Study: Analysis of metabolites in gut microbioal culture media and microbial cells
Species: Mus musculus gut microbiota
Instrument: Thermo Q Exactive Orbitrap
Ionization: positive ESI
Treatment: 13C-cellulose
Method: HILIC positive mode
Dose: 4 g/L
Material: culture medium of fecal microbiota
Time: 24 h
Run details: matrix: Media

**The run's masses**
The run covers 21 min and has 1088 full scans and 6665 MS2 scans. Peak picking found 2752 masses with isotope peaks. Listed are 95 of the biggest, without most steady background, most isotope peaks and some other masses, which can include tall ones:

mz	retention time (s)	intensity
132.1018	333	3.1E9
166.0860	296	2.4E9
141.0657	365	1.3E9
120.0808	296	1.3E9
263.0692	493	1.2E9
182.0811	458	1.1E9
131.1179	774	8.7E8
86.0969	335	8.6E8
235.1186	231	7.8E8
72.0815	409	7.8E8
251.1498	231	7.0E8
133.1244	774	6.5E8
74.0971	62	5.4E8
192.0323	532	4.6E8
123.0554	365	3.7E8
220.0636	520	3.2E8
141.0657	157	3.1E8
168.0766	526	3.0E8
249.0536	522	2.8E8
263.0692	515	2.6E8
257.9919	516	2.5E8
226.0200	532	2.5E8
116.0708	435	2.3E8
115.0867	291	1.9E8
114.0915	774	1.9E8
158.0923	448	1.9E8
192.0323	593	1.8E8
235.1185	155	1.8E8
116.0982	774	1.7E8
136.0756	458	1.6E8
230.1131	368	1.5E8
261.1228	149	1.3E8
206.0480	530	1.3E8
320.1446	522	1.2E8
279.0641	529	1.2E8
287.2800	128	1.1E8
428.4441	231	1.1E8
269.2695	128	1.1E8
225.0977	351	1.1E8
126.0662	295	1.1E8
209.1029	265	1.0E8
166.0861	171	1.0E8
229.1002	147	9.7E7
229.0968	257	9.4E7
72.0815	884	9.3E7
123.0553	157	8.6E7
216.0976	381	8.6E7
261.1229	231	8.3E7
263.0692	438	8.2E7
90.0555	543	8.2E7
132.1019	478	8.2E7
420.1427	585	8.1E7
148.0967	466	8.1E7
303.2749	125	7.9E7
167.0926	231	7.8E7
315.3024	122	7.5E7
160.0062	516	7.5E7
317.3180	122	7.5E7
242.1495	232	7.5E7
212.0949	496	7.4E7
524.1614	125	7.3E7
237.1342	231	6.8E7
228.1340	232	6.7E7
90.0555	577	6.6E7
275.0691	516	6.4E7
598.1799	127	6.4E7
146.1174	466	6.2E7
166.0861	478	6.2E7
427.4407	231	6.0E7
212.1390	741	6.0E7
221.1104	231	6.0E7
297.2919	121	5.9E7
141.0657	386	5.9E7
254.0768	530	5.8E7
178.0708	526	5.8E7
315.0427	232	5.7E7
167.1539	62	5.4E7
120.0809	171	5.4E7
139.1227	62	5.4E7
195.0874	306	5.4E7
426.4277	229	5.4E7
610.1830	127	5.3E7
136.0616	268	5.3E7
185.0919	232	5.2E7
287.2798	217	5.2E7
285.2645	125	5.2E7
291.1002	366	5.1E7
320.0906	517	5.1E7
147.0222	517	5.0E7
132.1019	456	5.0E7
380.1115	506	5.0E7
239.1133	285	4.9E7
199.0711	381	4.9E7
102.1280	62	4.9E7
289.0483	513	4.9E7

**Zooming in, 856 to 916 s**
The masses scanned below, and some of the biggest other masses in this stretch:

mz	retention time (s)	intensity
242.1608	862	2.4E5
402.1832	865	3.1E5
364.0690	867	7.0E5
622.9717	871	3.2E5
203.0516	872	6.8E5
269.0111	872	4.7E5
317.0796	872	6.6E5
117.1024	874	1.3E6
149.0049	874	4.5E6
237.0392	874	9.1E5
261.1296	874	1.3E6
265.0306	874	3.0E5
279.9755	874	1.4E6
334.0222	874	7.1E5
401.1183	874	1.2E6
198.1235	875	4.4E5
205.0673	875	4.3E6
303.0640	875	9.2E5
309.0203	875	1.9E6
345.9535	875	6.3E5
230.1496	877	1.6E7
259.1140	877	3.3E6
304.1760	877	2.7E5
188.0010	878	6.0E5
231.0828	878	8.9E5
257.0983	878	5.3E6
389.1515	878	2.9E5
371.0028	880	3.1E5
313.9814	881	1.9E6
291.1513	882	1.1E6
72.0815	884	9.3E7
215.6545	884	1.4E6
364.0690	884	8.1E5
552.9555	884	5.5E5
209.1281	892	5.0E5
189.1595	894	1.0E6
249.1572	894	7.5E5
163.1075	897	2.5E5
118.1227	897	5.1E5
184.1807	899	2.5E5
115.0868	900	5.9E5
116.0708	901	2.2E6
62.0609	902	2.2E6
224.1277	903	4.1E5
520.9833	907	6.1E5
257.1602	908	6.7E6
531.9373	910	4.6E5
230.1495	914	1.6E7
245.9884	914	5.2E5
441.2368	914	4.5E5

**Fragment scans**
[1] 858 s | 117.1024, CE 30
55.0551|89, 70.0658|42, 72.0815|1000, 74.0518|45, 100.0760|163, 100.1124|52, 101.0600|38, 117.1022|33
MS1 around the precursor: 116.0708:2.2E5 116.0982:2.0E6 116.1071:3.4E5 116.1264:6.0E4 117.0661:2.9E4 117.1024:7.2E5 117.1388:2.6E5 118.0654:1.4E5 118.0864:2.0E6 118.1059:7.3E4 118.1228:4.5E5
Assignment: The ion is C5H13N2O+.
Chance of each structure for C5H12N2O [M+H]+: N-(4-aminobutyl)formamide, NCCCCNC=O (in silico) (0.13) | something else (0.87)
Fragment ions: 117.1022 C5H13N2O+ (precursor) | 100.0760 C5H10NO+ loss of NH3 | 72.0815 C4H10N+ loss of CH3NO | 70.0658 C4H8N+ loss of CH5NO | 55.0551 C4H7+ loss of CH6N2O

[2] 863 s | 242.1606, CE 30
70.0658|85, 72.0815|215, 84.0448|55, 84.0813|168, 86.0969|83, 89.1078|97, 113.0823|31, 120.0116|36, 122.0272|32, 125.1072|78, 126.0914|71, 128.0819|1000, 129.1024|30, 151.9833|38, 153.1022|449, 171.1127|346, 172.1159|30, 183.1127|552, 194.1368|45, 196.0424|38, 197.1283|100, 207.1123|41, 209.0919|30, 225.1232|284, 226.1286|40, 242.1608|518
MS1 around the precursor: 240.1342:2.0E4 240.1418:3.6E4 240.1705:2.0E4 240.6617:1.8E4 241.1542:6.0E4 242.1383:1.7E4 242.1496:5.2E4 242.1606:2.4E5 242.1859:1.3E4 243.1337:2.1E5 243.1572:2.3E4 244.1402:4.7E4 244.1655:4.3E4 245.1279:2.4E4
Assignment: By mass alone: 153.1022 C8H13N2O+, 128.0819 C5H10N3O+, 125.1072 C7H13N2+, 89.1078 C4H13N2+. Candidate ion formulas, none certain: C10H20N5O2+, score 0.40. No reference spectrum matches.

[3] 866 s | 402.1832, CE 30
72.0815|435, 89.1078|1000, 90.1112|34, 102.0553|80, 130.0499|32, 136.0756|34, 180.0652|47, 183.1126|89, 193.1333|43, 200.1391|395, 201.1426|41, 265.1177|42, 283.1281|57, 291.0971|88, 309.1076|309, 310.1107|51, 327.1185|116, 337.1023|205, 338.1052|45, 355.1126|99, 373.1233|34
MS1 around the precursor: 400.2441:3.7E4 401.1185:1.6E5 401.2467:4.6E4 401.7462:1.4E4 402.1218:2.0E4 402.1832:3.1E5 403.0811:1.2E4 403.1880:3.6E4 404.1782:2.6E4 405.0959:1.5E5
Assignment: By mass alone: 102.0553 C4H8NO2+, 89.1078 C4H13N2+, 72.0815 C4H10N+. Formula: undetermined. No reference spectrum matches.

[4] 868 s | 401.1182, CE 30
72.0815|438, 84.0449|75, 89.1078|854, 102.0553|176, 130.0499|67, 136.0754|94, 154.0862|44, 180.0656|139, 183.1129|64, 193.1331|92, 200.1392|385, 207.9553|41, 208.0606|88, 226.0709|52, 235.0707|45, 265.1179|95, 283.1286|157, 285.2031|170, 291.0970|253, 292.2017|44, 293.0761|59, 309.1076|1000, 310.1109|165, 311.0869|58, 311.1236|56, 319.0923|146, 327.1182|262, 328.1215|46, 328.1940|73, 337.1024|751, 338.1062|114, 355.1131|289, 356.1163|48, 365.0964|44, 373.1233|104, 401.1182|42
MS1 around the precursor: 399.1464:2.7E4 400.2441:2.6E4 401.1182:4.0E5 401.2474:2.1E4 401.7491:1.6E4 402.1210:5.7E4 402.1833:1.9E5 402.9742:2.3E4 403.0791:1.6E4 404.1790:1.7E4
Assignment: Ion C16H21N2O10+; neutral C16H20N2O10, RDBE 8; structure open.
Fragment ions: 401.1182 C16H21N2O10+ (precursor) | 373.1233 C15H21N2O9+ loss of CO | 355.1131 C15H19N2O8+ loss of CH2O2 | 337.1024 C15H17N2O7+ loss of CH2O2 + H2O | 327.1182 C14H19N2O7+ loss of C2H2O3 | 319.0923 C15H15N2O6+ | 311.1236 C14H19N2O6+ loss of C2H2O4 | 311.0869 C13H15N2O7+ loss of C3H6O3 | 309.1076 C14H17N2O6+ loss of C2H4O4 | 293.0761 C13H13N2O6+ | 291.0970 C14H15N2O5+ | 283.1286 C13H19N2O5+ | 265.1179 C13H17N2O4+ | 235.0707 C11H11N2O4+ | 226.0709 C10H12NO5+ | 208.0606 C10H10NO4+ | 193.1331 C11H17N2O+ | 183.1129 C9H15N2O2+ | 180.0656 C9H10NO3+ | 154.0862 C8H12NO2+ | 136.0754 C8H10NO+ | 130.0499 C5H8NO3+ | 102.0553 C4H8NO2+ | 89.1078 C4H13N2+ | 84.0449 C4H6NO+ | 72.0815 C4H10N+

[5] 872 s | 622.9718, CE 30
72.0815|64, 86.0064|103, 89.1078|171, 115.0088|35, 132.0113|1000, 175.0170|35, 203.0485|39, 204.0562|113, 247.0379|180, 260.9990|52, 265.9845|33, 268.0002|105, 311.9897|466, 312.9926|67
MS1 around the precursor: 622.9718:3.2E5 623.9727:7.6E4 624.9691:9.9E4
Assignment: By mass alone: 89.1078 C4H13N2+, 72.0815 C4H10N+. Formula: undetermined. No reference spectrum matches.

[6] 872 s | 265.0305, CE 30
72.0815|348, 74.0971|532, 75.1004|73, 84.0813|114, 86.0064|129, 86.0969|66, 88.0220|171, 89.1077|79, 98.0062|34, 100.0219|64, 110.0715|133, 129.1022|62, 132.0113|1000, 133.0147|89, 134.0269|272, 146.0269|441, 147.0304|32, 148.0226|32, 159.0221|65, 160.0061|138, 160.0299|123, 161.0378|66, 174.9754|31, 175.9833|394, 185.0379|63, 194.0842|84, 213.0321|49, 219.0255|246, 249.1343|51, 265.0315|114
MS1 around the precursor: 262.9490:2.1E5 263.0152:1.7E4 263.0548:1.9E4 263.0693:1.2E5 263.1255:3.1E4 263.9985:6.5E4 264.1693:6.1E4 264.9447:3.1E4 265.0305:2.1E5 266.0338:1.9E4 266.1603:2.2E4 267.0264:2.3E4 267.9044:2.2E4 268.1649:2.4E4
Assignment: Ion C8H13N2O4S2+, likely [M+H]+ of C8H12N2O4S2; structure open. Class: Carboxylic acids and derivatives.
Chance of each structure for C8H12N2O4S2 [M+H]+: O=C(O)C1CSC(C2NC(C(=O)O)CS2)N1 (in silico) (0.10) | something else (0.90)
Fragment ions: 265.0315 C8H13N2O4S2+ (precursor) | 219.0255 C7H11N2O2S2+ loss of CH2O2 | 213.0321 C8H9N2O3S+ | 185.0379 C7H9N2O2S+ loss of CH4O2S | 175.9833 C5H6NO2S2+ loss of C3H7NO2 | 161.0378 C5H9N2O2S+ | 160.0061 C5H6NO3S+ | 159.0221 C5H7N2O2S+ | 146.0269 C5H8NO2S+ | 134.0269 C4H8NO2S+ | 132.0113 C4H6NO2S+ | 129.1022 C6H13N2O+ | 100.0219 C4H6NS+ | 88.0220 C3H6NS+ | 86.0969 C5H12N+ | 86.0064 C3H4NS+ | 84.0813 C5H10N+ | 72.0815 C4H10N+

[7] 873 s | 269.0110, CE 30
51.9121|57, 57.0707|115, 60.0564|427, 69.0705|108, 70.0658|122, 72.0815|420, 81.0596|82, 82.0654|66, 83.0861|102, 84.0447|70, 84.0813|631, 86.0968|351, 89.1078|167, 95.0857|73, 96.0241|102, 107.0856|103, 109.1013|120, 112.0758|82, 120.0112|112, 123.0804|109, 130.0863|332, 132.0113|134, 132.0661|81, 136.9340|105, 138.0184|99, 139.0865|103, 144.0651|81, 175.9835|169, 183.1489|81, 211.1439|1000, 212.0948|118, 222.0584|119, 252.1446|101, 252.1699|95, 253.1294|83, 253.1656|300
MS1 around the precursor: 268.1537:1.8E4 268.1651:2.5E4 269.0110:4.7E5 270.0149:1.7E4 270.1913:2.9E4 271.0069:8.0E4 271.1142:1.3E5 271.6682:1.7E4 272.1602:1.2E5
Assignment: Formula: undetermined. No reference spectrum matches.

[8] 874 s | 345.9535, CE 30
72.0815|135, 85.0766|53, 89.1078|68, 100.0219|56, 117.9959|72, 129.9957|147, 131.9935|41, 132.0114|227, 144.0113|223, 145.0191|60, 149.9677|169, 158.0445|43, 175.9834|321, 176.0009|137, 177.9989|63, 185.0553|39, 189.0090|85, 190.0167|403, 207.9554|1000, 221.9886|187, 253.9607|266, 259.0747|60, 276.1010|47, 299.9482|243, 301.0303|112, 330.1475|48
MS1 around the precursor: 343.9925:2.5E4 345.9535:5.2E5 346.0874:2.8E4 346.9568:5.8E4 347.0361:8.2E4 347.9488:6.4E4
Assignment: Neutral losses: CH2O2 to 299.9482. By mass alone: 89.1078 C4H13N2+, 85.0766 C4H9N2+, 72.0815 C4H10N+. Formula: undetermined. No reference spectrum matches.

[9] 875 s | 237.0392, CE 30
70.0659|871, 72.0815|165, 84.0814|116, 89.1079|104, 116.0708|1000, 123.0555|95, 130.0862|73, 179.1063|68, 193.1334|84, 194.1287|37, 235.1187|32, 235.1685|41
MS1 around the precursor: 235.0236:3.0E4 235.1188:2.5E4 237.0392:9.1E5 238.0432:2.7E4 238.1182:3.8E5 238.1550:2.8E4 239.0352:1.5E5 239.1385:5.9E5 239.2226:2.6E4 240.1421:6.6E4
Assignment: Formula: undetermined. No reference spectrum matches.

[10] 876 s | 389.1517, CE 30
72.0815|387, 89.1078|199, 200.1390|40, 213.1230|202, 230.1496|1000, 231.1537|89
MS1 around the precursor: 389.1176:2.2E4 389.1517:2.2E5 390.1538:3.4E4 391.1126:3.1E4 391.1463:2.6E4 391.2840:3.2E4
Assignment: By mass alone: 89.1078 C4H13N2+, 72.0815 C4H10N+. Formula: undetermined. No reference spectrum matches.

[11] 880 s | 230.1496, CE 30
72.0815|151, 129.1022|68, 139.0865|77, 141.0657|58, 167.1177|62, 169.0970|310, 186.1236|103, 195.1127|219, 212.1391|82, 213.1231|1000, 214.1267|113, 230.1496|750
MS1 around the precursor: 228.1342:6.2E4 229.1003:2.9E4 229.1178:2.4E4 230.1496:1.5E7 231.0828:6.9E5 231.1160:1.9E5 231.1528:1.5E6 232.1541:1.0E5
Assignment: The ion is C10H20N3O3+.
Fragment ions: 230.1496 C10H20N3O3+ (precursor) | 213.1231 C10H17N2O3+ loss of NH3 | 212.1391 C10H18N3O2+ loss of H2O | 195.1127 C10H15N2O2+ loss of H2O + NH3 | 186.1236 C8H16N3O2+ loss of C2H4O | 169.0970 C8H13N2O2+ loss of C2H7NO | 167.1177 C9H15N2O+ loss of CH5NO2 | 141.0657 C6H9N2O2+ loss of C4H11NO | 139.0865 C7H11N2O+ loss of C3H9NO2 | 129.1022 C6H13N2O+ | 72.0815 C4H10N+

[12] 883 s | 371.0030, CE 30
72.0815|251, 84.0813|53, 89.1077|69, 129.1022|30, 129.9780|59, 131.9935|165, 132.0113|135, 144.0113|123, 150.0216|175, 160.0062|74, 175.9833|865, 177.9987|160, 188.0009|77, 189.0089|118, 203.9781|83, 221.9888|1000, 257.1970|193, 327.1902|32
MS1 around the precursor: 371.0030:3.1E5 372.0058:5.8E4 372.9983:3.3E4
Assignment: By mass alone: 89.1077 C4H13N2+, 84.0813 C5H10N+, 72.0815 C4H10N+. Candidate ion formulas, none certain: C12H12N4O4PS2+, score 0.09. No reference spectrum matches.

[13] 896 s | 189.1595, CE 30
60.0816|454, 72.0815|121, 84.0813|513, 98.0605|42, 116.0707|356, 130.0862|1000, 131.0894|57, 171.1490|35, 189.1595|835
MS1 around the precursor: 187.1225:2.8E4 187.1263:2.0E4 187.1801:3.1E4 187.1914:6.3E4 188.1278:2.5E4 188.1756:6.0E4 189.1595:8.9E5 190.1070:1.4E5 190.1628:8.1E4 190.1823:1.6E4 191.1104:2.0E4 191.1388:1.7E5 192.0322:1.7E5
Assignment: The ion is C9H21N2O2+. Class: Carboxylic acids and derivatives.
Fragment ions: 189.1595 C9H21N2O2+ (precursor) | 130.0862 C6H12NO2+ loss of C3H9N | 116.0707 C5H10NO2+ loss of C4H11N | 98.0605 C5H8NO+ | 84.0813 C5H10N+ | 72.0815 C4H10N+ | 60.0816 C3H10N+

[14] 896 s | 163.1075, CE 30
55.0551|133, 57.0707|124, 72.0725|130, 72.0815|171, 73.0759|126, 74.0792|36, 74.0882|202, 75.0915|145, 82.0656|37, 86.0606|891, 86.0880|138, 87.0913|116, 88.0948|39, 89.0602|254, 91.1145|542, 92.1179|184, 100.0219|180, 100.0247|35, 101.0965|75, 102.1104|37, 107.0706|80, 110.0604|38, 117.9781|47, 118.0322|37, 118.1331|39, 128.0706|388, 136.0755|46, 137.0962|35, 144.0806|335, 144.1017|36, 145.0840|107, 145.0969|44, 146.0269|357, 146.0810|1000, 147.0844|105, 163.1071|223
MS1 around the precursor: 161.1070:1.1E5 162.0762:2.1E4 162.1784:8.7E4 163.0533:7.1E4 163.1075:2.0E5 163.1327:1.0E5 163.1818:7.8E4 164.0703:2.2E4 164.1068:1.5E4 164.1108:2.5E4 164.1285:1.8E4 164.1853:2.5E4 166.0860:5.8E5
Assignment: The ion is C6H15N2O3+.
Fragment ions: 163.1071 C6H15N2O3+ (precursor) | 146.0810 C6H12NO3+ loss of NH3 | 145.0969 C6H13N2O2+ loss of H2O | 128.0706 C6H10NO2+ loss of H2O + NH3 | 107.0706 C4H11O3+ loss of C2H4N2 | 89.0602 C4H9O2+ loss of C2H6N2O | 87.0913 C4H11N2+ loss of C2H4O3 | 86.0606 C4H8NO+ loss of C2H7NO2 | 75.0915 C3H11N2+ loss of C3H4O3 | 73.0759 C3H9N2+ loss of C3H6O3 | 72.0815 C4H10N+ loss of C2H5NO3 | 57.0707 C4H9+ | 55.0551 C4H7+

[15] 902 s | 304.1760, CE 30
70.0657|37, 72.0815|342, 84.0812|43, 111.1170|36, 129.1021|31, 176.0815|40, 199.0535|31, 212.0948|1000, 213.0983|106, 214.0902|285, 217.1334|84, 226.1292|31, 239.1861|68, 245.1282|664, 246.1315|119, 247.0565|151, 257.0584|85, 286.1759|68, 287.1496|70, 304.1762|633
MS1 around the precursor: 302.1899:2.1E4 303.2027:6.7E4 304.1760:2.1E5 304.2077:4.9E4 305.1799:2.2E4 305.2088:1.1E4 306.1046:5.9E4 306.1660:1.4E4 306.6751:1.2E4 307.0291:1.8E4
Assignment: Tentative composition C14H26NO6+. This spectrum alone may not be enough to confirm it.

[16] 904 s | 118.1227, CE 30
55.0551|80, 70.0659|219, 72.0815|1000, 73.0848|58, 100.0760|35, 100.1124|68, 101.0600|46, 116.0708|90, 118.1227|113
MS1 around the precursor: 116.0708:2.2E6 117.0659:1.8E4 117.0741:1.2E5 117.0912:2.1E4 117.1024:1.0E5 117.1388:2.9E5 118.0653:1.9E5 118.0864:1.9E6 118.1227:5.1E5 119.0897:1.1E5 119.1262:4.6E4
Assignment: Ion C6H16NO+, likely [M+H]+ of C6H15NO; structure open. Class: Organonitrogen compounds.
Chance of each structure for C6H15NO [M+H]+: N,N-Diethylethanolamine, CCN(CC)CCO (0.28) | something else (0.72)
Fragment ions: 118.1227 C6H16NO+ (precursor) | 100.1124 C6H14N+ loss of H2O | 72.0815 C4H10N+ loss of C2H6O | 70.0659 C4H8N+ | 55.0551 C4H7+

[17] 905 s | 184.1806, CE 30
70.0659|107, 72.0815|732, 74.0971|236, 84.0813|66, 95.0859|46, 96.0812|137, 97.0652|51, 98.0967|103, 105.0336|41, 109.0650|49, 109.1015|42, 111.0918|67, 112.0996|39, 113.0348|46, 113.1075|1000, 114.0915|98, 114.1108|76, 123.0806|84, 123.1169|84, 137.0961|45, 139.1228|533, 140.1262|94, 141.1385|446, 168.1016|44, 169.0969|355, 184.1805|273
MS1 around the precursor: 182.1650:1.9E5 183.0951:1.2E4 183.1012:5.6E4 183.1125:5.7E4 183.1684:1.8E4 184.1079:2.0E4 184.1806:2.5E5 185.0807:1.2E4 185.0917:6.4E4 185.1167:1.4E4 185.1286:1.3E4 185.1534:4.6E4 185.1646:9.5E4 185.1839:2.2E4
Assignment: Ion C10H22N3+, likely [M+H]+ of C10H21N3; structure open.
Fragment ions: 184.1805 C10H22N3+ (precursor) | 141.1385 C8H17N2+ loss of C2H5N | 139.1228 C8H15N2+ loss of C2H7N | 123.1169 C9H15+ loss of CH7N3 | 113.1075 C6H13N2+ loss of C4H9N | 111.0918 C6H11N2+ loss of C4H11N | 109.1015 C8H13+ loss of C2H9N3 | 98.0967 C6H12N+ loss of C4H10N2 | 96.0812 C6H10N+ loss of C4H12N2 | 95.0859 C7H11+ loss of C3H11N3 | 84.0813 C5H10N+ | 74.0971 C4H12N+ | 72.0815 C4H10N+ | 70.0659 C4H8N+

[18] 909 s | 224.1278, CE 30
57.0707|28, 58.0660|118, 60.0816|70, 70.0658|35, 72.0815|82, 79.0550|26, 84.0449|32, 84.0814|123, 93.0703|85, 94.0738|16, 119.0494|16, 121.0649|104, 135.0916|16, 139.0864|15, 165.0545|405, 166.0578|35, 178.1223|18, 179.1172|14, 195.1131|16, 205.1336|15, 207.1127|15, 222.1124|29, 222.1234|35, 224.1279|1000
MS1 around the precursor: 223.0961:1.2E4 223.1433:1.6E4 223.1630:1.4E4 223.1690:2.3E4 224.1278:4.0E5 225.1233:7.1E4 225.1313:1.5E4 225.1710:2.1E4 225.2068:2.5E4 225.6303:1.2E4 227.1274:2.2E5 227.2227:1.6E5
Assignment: The ion is C12H18NO3+.
Fragment ions: 224.1279 C12H18NO3+ (precursor) | 178.1223 C11H16NO+ loss of CH2O2 | 165.0545 C9H9O3+ loss of C3H9N | 121.0649 C8H9O+ | 93.0703 C7H9+ | 84.0814 C5H10N+ | 84.0449 C4H6NO+ | 79.0550 C6H7+ | 72.0815 C4H10N+ | 70.0658 C4H8N+ | 60.0816 C3H10N+ | 58.0660 C3H8N+ | 57.0707 C4H9+

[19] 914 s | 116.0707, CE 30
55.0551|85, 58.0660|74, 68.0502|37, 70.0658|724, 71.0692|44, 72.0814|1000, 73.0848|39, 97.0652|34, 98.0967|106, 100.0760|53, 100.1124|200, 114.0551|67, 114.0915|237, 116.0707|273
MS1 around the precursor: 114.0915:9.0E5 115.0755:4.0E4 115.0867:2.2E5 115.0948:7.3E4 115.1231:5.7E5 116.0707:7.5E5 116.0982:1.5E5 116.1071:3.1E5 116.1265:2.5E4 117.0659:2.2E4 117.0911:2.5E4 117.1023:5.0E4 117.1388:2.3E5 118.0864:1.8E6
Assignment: Ion C5H10NO2+, likely [M+H]+ of C5H9NO2; structure open.
Chance of each structure for C5H9NO2 [M+H]+: Proline, O=C(O)C1CCCN1 (0.06) | 2-(prop-1-enylamino)acetic acid, CC=CNCC(=O)O (0.04) | something else (0.90)
Fragment ions: 116.0707 C5H10NO2+ (precursor) | 72.0814 C4H10N+ loss of CO2 | 70.0658 C4H8N+ loss of CH2O2 | 58.0660 C3H8N+ loss of C2H2O2 | 55.0551 C4H7+ loss of CH3NO2

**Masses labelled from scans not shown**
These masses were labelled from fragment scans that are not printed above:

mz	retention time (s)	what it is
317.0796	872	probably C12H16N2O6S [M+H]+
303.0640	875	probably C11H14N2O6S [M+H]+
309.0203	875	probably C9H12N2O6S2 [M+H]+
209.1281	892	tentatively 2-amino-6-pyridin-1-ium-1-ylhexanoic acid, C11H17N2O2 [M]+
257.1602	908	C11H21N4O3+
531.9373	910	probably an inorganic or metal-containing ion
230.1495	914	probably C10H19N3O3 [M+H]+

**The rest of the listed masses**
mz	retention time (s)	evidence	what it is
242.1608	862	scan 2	unlabelled
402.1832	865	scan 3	unlabelled
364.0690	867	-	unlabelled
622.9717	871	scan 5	unlabelled
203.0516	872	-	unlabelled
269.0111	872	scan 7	unlabelled
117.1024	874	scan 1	C5H13N2O+
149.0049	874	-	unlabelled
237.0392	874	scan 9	unlabelled
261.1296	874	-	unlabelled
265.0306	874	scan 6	probably C8H12N2O4S2 [M+H]+
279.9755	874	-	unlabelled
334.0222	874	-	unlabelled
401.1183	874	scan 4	C16H21N2O10+
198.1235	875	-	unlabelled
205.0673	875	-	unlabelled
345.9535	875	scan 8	unlabelled
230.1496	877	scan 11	C10H20N3O3+
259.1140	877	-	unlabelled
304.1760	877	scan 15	tentatively C14H26NO6+
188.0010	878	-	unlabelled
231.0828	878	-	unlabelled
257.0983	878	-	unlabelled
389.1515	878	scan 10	unlabelled
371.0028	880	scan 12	unlabelled
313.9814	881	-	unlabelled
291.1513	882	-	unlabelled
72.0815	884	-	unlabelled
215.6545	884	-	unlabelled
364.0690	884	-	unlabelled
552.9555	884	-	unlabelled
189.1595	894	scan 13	C9H21N2O2+
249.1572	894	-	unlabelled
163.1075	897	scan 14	C6H15N2O3+
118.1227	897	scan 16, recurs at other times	probably C6H15NO [M+H]+ (perhaps background, or a peak's tail)
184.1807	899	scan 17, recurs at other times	probably C10H21N3 [M+H]+ (perhaps background, or a peak's tail)
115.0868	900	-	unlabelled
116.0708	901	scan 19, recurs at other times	probably C5H9NO2 [M+H]+ (perhaps background, or a peak's tail)
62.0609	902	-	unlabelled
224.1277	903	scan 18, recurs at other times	C12H18NO3+ (perhaps background, or a peak's tail)
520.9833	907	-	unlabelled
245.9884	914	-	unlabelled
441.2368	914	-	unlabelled